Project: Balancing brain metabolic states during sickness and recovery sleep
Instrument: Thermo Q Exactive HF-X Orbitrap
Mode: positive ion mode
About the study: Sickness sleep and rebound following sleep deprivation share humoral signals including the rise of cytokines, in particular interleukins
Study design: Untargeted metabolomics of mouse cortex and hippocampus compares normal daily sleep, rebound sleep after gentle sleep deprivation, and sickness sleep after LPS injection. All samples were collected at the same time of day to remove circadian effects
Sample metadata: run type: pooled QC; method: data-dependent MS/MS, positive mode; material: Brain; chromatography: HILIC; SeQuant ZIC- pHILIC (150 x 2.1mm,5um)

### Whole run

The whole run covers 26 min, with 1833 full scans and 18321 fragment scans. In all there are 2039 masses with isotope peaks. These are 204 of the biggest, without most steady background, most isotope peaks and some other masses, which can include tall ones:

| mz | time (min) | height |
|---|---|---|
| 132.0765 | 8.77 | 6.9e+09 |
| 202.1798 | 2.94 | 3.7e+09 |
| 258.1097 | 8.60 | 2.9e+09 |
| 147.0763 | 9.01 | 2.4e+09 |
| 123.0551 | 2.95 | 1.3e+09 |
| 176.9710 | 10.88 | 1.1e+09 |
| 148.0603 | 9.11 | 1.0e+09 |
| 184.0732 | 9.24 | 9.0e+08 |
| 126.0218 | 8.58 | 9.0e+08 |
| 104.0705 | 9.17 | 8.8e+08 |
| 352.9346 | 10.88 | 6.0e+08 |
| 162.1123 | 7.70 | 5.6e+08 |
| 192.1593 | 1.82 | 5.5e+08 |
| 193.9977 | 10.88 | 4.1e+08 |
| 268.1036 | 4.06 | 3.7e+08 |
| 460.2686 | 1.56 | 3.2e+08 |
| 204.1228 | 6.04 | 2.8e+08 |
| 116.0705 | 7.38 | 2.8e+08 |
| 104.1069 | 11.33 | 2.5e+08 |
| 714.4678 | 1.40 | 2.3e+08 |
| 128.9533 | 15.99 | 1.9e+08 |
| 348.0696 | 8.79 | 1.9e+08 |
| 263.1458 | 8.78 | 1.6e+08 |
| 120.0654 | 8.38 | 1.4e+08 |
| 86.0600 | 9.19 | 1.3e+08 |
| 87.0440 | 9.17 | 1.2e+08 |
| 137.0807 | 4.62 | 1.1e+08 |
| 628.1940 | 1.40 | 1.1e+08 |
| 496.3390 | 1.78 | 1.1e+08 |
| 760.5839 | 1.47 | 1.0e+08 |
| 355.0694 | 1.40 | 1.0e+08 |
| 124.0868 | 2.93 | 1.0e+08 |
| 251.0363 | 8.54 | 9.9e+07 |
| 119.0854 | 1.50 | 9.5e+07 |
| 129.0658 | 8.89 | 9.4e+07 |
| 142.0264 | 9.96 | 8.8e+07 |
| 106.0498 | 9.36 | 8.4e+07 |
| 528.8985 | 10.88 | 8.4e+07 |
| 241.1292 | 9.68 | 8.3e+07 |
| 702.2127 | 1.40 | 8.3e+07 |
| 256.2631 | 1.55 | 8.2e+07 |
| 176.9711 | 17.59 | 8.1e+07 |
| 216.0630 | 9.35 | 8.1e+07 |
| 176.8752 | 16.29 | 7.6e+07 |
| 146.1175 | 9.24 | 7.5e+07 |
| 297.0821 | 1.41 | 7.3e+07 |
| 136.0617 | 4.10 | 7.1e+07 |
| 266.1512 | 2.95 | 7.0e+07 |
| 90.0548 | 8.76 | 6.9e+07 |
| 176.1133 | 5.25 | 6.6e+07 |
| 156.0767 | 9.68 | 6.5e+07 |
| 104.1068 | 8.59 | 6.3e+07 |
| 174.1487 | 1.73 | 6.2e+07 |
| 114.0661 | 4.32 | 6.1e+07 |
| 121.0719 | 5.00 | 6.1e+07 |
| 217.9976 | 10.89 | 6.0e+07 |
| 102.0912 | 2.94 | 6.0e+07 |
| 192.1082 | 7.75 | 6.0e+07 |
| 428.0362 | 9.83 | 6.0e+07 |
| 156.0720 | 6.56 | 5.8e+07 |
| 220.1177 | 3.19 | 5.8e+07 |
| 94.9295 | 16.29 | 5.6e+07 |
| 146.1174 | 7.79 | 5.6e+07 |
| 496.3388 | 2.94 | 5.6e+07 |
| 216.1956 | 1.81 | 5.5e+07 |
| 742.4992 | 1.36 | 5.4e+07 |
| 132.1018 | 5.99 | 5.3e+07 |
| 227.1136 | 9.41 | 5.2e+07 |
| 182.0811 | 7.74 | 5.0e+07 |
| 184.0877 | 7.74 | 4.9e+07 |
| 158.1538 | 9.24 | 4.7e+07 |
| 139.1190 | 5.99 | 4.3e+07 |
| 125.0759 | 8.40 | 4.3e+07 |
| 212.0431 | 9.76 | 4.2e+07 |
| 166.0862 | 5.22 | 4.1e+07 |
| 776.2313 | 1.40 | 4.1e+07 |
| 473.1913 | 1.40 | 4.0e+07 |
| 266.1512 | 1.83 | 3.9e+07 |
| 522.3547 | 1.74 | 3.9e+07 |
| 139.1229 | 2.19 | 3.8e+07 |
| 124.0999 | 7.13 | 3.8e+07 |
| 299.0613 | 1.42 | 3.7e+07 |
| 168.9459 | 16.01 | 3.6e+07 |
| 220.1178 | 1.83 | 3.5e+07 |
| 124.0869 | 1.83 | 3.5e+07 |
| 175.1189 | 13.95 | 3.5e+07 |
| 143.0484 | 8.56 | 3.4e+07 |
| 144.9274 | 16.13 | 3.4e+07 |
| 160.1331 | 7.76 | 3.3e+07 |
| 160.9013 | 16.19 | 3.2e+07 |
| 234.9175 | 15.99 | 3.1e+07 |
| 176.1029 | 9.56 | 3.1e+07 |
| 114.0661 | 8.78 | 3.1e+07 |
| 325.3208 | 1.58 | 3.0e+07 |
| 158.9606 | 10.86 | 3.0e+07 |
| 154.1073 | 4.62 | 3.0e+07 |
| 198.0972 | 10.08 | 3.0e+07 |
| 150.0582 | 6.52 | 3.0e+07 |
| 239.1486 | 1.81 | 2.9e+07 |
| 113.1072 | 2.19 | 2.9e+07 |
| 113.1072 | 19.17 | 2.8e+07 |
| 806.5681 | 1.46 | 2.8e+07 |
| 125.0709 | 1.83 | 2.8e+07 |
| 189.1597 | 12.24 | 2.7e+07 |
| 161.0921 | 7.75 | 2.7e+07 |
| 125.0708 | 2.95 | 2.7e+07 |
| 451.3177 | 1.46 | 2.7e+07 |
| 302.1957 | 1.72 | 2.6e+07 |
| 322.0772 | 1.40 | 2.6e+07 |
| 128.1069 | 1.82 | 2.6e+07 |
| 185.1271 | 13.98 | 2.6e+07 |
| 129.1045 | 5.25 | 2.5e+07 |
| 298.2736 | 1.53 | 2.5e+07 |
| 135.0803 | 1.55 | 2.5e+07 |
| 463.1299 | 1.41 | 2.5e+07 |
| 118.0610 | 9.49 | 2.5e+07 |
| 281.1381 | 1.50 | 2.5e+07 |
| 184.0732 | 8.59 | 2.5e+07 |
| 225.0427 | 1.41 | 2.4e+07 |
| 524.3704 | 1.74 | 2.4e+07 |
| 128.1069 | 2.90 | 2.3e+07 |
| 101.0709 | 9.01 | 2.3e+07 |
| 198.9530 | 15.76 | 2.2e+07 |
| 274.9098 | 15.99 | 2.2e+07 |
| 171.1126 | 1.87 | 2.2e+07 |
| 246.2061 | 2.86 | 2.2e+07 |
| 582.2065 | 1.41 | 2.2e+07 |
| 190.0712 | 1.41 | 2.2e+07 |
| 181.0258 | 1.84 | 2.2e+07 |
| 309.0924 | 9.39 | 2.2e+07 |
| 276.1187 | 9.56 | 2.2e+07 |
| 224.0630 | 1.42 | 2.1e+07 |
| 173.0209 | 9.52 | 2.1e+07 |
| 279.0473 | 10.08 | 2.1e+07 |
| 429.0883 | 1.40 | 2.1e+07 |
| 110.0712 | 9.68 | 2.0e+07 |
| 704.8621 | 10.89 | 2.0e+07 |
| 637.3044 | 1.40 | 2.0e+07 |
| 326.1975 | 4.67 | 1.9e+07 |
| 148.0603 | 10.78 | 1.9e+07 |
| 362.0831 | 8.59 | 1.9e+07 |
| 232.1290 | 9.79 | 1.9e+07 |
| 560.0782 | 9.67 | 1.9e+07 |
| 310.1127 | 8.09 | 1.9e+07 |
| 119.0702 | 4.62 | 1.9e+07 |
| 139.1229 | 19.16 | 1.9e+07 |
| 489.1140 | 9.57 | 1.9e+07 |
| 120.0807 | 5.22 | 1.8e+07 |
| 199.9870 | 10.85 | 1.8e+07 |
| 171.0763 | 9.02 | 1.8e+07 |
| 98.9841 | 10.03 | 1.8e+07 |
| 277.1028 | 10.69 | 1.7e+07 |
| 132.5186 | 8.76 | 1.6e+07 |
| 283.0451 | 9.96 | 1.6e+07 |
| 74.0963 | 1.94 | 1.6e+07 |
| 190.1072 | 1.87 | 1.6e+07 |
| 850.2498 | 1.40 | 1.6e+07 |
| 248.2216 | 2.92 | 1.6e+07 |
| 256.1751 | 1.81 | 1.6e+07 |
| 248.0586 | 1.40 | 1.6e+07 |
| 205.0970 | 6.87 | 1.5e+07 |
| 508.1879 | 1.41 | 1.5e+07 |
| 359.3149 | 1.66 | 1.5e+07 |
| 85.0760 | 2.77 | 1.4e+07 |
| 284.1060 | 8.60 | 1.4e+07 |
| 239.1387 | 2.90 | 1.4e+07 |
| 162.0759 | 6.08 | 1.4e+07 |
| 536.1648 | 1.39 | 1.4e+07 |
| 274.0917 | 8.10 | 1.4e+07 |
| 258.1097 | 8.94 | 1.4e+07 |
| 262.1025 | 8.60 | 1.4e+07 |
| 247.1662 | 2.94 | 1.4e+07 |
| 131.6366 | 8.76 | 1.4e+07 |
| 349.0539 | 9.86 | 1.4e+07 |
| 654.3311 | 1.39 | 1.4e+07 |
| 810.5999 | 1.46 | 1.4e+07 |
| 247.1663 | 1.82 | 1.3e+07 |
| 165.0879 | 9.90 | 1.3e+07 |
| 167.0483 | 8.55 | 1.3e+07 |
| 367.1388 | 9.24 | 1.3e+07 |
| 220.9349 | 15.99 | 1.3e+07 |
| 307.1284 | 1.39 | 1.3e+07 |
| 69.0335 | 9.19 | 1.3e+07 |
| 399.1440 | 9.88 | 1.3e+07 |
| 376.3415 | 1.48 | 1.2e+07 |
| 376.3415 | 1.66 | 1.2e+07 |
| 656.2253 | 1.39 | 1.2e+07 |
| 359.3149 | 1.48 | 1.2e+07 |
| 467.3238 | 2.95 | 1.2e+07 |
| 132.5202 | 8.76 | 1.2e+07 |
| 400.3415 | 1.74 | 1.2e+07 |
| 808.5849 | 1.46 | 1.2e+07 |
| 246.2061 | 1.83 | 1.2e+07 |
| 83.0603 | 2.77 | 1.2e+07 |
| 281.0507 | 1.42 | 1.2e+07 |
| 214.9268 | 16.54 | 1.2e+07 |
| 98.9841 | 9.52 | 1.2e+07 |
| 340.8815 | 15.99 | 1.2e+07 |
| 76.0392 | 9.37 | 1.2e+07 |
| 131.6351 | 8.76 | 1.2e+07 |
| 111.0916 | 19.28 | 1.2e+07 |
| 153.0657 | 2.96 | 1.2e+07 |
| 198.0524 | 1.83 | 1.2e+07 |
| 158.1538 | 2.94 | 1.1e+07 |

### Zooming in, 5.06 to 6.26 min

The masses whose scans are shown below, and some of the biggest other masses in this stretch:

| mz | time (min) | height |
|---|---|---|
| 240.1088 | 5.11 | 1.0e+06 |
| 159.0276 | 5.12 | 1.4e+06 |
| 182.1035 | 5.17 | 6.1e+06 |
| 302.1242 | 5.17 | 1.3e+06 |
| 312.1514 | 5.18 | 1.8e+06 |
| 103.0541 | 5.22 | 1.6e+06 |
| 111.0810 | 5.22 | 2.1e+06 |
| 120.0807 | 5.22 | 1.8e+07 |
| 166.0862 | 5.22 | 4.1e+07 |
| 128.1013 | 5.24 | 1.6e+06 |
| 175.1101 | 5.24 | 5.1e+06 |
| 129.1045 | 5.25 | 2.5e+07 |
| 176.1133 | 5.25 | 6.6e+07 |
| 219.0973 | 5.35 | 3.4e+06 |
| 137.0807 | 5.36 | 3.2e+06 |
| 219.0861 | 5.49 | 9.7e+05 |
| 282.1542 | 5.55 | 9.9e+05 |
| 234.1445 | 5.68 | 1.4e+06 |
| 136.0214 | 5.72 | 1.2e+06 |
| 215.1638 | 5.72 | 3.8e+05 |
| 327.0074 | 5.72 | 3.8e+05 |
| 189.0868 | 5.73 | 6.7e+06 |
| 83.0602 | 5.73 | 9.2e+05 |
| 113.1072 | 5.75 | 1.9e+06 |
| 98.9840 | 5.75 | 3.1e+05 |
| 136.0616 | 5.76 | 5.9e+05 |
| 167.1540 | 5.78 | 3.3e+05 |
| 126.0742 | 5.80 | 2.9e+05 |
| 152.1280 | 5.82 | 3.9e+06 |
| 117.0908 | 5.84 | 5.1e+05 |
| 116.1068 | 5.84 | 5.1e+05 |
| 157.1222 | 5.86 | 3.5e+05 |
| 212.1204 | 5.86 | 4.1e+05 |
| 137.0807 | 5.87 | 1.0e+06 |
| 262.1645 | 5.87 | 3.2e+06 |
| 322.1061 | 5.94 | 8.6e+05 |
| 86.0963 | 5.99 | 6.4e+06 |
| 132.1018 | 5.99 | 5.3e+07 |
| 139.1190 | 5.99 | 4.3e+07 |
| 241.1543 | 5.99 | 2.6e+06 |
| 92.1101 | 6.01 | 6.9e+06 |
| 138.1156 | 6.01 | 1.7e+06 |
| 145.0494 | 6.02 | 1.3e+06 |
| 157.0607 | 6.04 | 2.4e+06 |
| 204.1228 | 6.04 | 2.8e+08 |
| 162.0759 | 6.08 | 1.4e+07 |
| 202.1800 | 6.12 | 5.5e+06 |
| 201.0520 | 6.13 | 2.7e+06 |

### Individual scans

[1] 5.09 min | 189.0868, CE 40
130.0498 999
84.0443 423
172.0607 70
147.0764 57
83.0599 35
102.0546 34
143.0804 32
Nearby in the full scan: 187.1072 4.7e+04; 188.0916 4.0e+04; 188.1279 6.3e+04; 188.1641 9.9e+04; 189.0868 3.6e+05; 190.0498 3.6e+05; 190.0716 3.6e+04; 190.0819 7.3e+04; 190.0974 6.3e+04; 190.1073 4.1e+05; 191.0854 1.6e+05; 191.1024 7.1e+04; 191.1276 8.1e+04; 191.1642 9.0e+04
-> [M+H]+ of Aceglutamide (C7H12N2O4); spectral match. CC(=O)NC(CCC(N)=O)C(=O)O. Compound class: Carboxylic acids and derivatives.
Peak assignments:
- 83.0599 = C4H7N2+
- 84.0443 = C4H6NO+
- 102.0546 = C4H8NO2+ (loss of C3H5NO2)
- 130.0498 = C5H8NO3+ (loss of C2H5NO)
- 143.0804 = C6H11N2O2+ (loss of CH2O2)
- 147.0764 = C5H11N2O3+ (loss of C2H2O)
- 172.0607 = C7H10NO4+ (loss of NH3)

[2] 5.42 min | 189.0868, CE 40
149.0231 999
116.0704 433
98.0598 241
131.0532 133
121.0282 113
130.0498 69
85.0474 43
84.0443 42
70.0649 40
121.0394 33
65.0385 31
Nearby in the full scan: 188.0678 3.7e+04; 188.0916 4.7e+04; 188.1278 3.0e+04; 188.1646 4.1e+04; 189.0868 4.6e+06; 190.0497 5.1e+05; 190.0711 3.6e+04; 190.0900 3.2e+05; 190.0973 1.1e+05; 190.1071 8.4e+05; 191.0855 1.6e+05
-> C7H13N2O4+; most likely C7H12N2O4 as [M+H]+. No structure assigned. Much of the strong signal is not assigned to this ion.

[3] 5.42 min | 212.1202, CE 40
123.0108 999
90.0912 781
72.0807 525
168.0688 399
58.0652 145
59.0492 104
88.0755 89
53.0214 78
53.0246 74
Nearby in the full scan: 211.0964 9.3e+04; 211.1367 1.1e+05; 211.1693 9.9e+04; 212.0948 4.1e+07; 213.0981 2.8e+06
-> Low-mass fragments fit 72.0807 C4H10N+, 58.0652 C3H8N+. The spectrum may be mixed.

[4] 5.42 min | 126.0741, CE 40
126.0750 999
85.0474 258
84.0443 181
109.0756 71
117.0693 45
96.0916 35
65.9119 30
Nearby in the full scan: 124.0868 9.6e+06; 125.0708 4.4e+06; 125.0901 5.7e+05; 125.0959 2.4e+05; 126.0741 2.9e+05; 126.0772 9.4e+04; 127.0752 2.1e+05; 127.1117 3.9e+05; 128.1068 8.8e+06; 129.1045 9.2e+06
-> No confident match or formula.

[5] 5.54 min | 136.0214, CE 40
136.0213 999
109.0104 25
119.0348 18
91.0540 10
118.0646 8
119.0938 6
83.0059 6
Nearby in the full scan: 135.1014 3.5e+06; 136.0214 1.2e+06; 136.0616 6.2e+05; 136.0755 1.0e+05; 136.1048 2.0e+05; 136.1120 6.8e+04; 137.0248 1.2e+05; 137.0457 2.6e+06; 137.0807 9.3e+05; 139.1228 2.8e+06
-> Composition C7H6NS+; not identified further.

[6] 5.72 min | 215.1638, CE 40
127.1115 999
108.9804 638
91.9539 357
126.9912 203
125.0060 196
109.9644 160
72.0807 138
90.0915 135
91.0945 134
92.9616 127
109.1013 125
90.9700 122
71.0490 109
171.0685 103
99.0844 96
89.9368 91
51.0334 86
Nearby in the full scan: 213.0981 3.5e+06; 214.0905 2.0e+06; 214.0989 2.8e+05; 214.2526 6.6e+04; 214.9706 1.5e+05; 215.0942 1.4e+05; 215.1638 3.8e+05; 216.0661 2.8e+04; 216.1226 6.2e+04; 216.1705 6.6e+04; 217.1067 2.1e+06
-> Ion formula probably C12H23O3+. This spectrum alone may not be enough to confirm it.

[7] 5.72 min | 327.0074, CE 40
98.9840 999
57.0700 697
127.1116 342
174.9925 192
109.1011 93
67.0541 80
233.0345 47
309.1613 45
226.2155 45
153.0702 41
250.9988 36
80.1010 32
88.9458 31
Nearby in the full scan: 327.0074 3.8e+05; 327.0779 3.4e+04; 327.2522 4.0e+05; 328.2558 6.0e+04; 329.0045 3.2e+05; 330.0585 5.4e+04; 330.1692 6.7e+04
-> Ion formula probably C9H19Cl3O4P+. The spectrum may be mixed.
Peak assignments:
- 57.0700 = C4H9+
- 67.0541 = C5H7+
- 109.1011 = C8H13+
- 127.1116 = C8H15O+

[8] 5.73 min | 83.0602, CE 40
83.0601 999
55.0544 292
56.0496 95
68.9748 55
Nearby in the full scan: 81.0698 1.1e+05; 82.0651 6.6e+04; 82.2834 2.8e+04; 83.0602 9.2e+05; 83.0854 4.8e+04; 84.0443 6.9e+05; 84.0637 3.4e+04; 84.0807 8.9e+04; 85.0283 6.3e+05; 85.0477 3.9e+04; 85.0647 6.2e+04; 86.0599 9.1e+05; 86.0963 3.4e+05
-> C4H7N2+; most likely C4H6N2 as [M+H]+. No structure assigned.

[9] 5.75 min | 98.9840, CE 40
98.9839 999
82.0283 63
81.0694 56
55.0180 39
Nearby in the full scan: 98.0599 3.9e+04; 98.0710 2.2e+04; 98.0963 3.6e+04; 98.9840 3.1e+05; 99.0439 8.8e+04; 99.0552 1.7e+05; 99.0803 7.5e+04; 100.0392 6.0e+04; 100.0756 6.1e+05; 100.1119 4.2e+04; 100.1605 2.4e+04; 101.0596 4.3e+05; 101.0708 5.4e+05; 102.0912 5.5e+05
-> Ion formula probably C2H4KO2+. Possibly formed in the source. The spectrum may be mixed.

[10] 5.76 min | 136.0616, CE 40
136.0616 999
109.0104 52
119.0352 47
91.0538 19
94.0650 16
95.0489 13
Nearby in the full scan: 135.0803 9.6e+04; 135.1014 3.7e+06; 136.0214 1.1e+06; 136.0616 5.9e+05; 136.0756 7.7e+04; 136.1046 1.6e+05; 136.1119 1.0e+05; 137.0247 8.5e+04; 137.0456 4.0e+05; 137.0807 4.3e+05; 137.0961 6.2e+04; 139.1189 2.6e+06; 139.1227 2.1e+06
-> Composition C5H6N5+; not identified further. The spectrum may be mixed.

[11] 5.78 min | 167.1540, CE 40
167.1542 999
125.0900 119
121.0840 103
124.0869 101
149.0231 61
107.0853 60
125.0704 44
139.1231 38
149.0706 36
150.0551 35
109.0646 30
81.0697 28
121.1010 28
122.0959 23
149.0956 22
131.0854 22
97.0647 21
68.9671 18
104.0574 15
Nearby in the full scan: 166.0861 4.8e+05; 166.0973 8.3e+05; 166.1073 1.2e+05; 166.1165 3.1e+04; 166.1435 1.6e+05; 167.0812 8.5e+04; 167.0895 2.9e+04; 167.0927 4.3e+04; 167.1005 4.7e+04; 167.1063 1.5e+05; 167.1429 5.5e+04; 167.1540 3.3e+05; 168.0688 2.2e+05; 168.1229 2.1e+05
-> Ion formula probably C10H19N2+. This scan alone may not settle the call. The spectrum may be mixed.

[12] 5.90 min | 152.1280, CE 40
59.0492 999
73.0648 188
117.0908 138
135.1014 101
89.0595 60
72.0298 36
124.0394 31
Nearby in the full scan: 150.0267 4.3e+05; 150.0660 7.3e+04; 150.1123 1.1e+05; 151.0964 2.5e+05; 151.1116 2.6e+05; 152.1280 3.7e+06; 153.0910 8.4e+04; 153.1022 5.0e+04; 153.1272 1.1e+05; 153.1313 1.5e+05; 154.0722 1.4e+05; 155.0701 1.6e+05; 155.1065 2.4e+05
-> C6H18NO3+; most likely C6H14O3 as [M+NH4]+. No structure assigned. Class: Organooxygen compounds.
Peak assignments:
- 59.0492 = C3H7O+
- 73.0648 = C4H9O+
- 89.0595 = C4H9O2+
- 117.0908 = C6H13O2+ (loss of H2O + NH3)
- 135.1014 = C6H15O3+ (loss of NH3)

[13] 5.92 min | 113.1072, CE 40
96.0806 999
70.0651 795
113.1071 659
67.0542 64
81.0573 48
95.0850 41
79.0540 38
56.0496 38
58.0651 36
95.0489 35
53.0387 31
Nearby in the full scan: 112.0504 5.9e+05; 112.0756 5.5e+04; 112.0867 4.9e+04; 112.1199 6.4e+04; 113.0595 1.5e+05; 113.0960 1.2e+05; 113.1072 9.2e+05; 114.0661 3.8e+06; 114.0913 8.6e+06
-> Composition C6H13N2+; not identified further.
Peak assignments:
- 67.0542 = C5H7+ (loss of CH6N2)
- 70.0651 = C4H8N+ (loss of C2H5N)
- 96.0806 = C6H10N+ (loss of NH3)
- 113.1071 = C6H13N2+ precursor

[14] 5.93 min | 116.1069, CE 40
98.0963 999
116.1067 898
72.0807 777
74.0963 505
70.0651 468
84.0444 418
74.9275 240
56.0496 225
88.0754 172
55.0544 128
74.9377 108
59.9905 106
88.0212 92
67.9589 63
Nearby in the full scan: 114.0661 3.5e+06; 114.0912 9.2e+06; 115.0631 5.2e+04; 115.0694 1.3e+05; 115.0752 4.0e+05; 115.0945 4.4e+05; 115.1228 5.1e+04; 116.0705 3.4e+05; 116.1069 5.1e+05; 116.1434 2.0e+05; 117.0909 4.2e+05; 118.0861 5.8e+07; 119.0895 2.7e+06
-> Composition C6H14NO+; not identified further.
Peak assignments:
- 55.0544 = C4H7+ (loss of C2H7NO)
- 56.0496 = C3H6N+ (loss of C3H8O)
- 70.0651 = C4H8N+ (loss of C2H6O)
- 72.0807 = C4H10N+ (loss of C2H4O)
- 74.0963 = C4H12N+ (loss of C2H2O)
- 88.0754 = C4H10NO+ (loss of C2H4)
- 98.0963 = C6H12N+ (loss of H2O)
- 116.1067 = C6H14NO+ precursor

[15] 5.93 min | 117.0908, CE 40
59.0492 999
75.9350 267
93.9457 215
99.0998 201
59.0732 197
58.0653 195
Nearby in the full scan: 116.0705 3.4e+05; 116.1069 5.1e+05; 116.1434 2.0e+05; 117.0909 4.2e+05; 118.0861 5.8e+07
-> The ion at 59.0492 would be the monomer if this is a proton-bound dimer. Low-mass fragments fit 59.0492 C3H7O+, 58.0653 C3H8N+.

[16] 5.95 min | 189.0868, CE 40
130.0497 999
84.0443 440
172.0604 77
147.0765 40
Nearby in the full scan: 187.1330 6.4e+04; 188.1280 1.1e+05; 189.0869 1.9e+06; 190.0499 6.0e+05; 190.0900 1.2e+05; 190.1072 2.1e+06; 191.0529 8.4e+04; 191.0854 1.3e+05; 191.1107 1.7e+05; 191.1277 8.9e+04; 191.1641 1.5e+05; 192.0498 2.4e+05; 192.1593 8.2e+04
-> Neutral formula C7H12N2O4 ([M+H]+); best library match Aceglutamide, SMILES CC(=O)NC(CCC(N)=O)C(=O)O. (Carboxylic acids and derivatives).
Peak assignments:
- 84.0443 = C4H6NO+
- 130.0497 = C5H8NO3+ (loss of C2H5NO)
- 147.0765 = C5H11N2O3+ (loss of C2H2O)
- 172.0604 = C7H10NO4+ (loss of NH3)

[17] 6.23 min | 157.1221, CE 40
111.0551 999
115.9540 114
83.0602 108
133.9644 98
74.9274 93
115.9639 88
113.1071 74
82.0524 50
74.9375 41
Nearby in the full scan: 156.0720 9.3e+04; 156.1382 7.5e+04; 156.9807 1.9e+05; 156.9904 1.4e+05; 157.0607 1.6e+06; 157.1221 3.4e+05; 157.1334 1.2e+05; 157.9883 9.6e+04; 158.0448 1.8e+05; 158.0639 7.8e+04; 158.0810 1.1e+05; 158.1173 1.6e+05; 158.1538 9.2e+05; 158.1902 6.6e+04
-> Ion formula probably C9H17O2+. This spectrum alone may not be enough to confirm it. Much of the strong signal is not assigned to this ion. The spectrum may be mixed.

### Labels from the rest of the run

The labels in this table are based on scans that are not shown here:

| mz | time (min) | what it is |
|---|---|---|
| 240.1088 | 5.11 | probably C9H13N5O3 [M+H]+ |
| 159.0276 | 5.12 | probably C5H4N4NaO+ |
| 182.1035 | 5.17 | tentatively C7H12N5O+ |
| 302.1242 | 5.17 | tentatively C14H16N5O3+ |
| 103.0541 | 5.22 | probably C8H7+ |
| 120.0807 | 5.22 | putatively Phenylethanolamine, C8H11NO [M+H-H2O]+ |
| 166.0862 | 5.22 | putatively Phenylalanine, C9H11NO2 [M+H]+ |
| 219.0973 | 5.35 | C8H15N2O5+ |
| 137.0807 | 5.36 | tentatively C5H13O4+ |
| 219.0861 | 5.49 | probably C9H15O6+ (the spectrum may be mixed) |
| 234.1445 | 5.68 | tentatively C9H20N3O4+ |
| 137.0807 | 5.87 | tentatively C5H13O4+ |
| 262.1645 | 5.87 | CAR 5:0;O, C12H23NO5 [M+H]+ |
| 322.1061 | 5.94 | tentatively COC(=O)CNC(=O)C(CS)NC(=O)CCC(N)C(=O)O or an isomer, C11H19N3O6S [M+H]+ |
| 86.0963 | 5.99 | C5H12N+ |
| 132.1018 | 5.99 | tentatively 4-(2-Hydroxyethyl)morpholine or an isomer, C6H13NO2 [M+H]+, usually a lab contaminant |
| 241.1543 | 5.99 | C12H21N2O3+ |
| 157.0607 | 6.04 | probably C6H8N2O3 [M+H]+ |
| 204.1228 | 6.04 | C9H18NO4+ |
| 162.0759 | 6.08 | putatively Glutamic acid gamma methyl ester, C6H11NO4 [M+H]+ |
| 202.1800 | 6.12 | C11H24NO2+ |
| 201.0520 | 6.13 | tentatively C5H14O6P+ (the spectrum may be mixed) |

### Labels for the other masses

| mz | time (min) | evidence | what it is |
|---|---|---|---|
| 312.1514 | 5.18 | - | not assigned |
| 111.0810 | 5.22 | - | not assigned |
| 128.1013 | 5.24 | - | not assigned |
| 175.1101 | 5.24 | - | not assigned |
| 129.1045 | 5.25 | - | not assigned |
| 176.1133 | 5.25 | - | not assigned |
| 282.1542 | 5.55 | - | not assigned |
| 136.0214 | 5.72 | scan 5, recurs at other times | probably C7H6NS+ (perhaps background, or a peak's tail) |
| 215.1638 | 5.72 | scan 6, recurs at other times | tentatively C12H23O3+ (perhaps background, or a peak's tail) |
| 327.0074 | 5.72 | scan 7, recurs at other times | tentatively C9H19Cl3O4P+ (the spectrum may be mixed) (perhaps background, or a peak's tail) |
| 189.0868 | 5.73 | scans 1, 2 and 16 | putatively Aceglutamide, C7H12N2O4 [M+H]+ |
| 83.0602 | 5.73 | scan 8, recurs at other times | probably C4H6N2 [M+H]+ (perhaps background, or a peak's tail) |
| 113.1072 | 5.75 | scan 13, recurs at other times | C6H13N2+ (perhaps background, or a peak's tail) |
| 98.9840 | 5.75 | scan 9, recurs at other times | tentatively C2H4KO2+ (the spectrum may be mixed) (perhaps background, or a peak's tail) |
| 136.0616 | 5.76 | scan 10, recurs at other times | probably C5H6N5+ (the spectrum may be mixed) (perhaps background, or a peak's tail) |
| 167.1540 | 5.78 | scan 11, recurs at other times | tentatively C10H19N2+ (the spectrum may be mixed) (perhaps background, or a peak's tail) |
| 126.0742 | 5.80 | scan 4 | not assigned |
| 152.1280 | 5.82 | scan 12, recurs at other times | probably C6H14O3 [M+NH4]+ (perhaps background, or a peak's tail) |
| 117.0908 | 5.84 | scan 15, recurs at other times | not assigned (perhaps background, or a peak's tail) |
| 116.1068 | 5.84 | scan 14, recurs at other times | C6H14NO+ (perhaps background, or a peak's tail) |
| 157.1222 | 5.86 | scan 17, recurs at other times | tentatively C9H17O2+ (the spectrum may be mixed) (perhaps background, or a peak's tail) |
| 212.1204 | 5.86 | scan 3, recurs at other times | not assigned (perhaps background, or a peak's tail) |
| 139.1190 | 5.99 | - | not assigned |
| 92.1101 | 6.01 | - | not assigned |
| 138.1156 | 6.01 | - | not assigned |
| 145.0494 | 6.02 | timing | probably [M+H-NH3]+ of the molecule that gives 162.0759 (putatively Glutamic acid gamma methyl ester) |

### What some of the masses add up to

- At 6.08 min, 2 masses probably come from one molecule, putatively Glutamic acid gamma methyl ester (C6H11NO4): 162.0759 [M+H]+ and 145.0494 [M+H-NH3]+.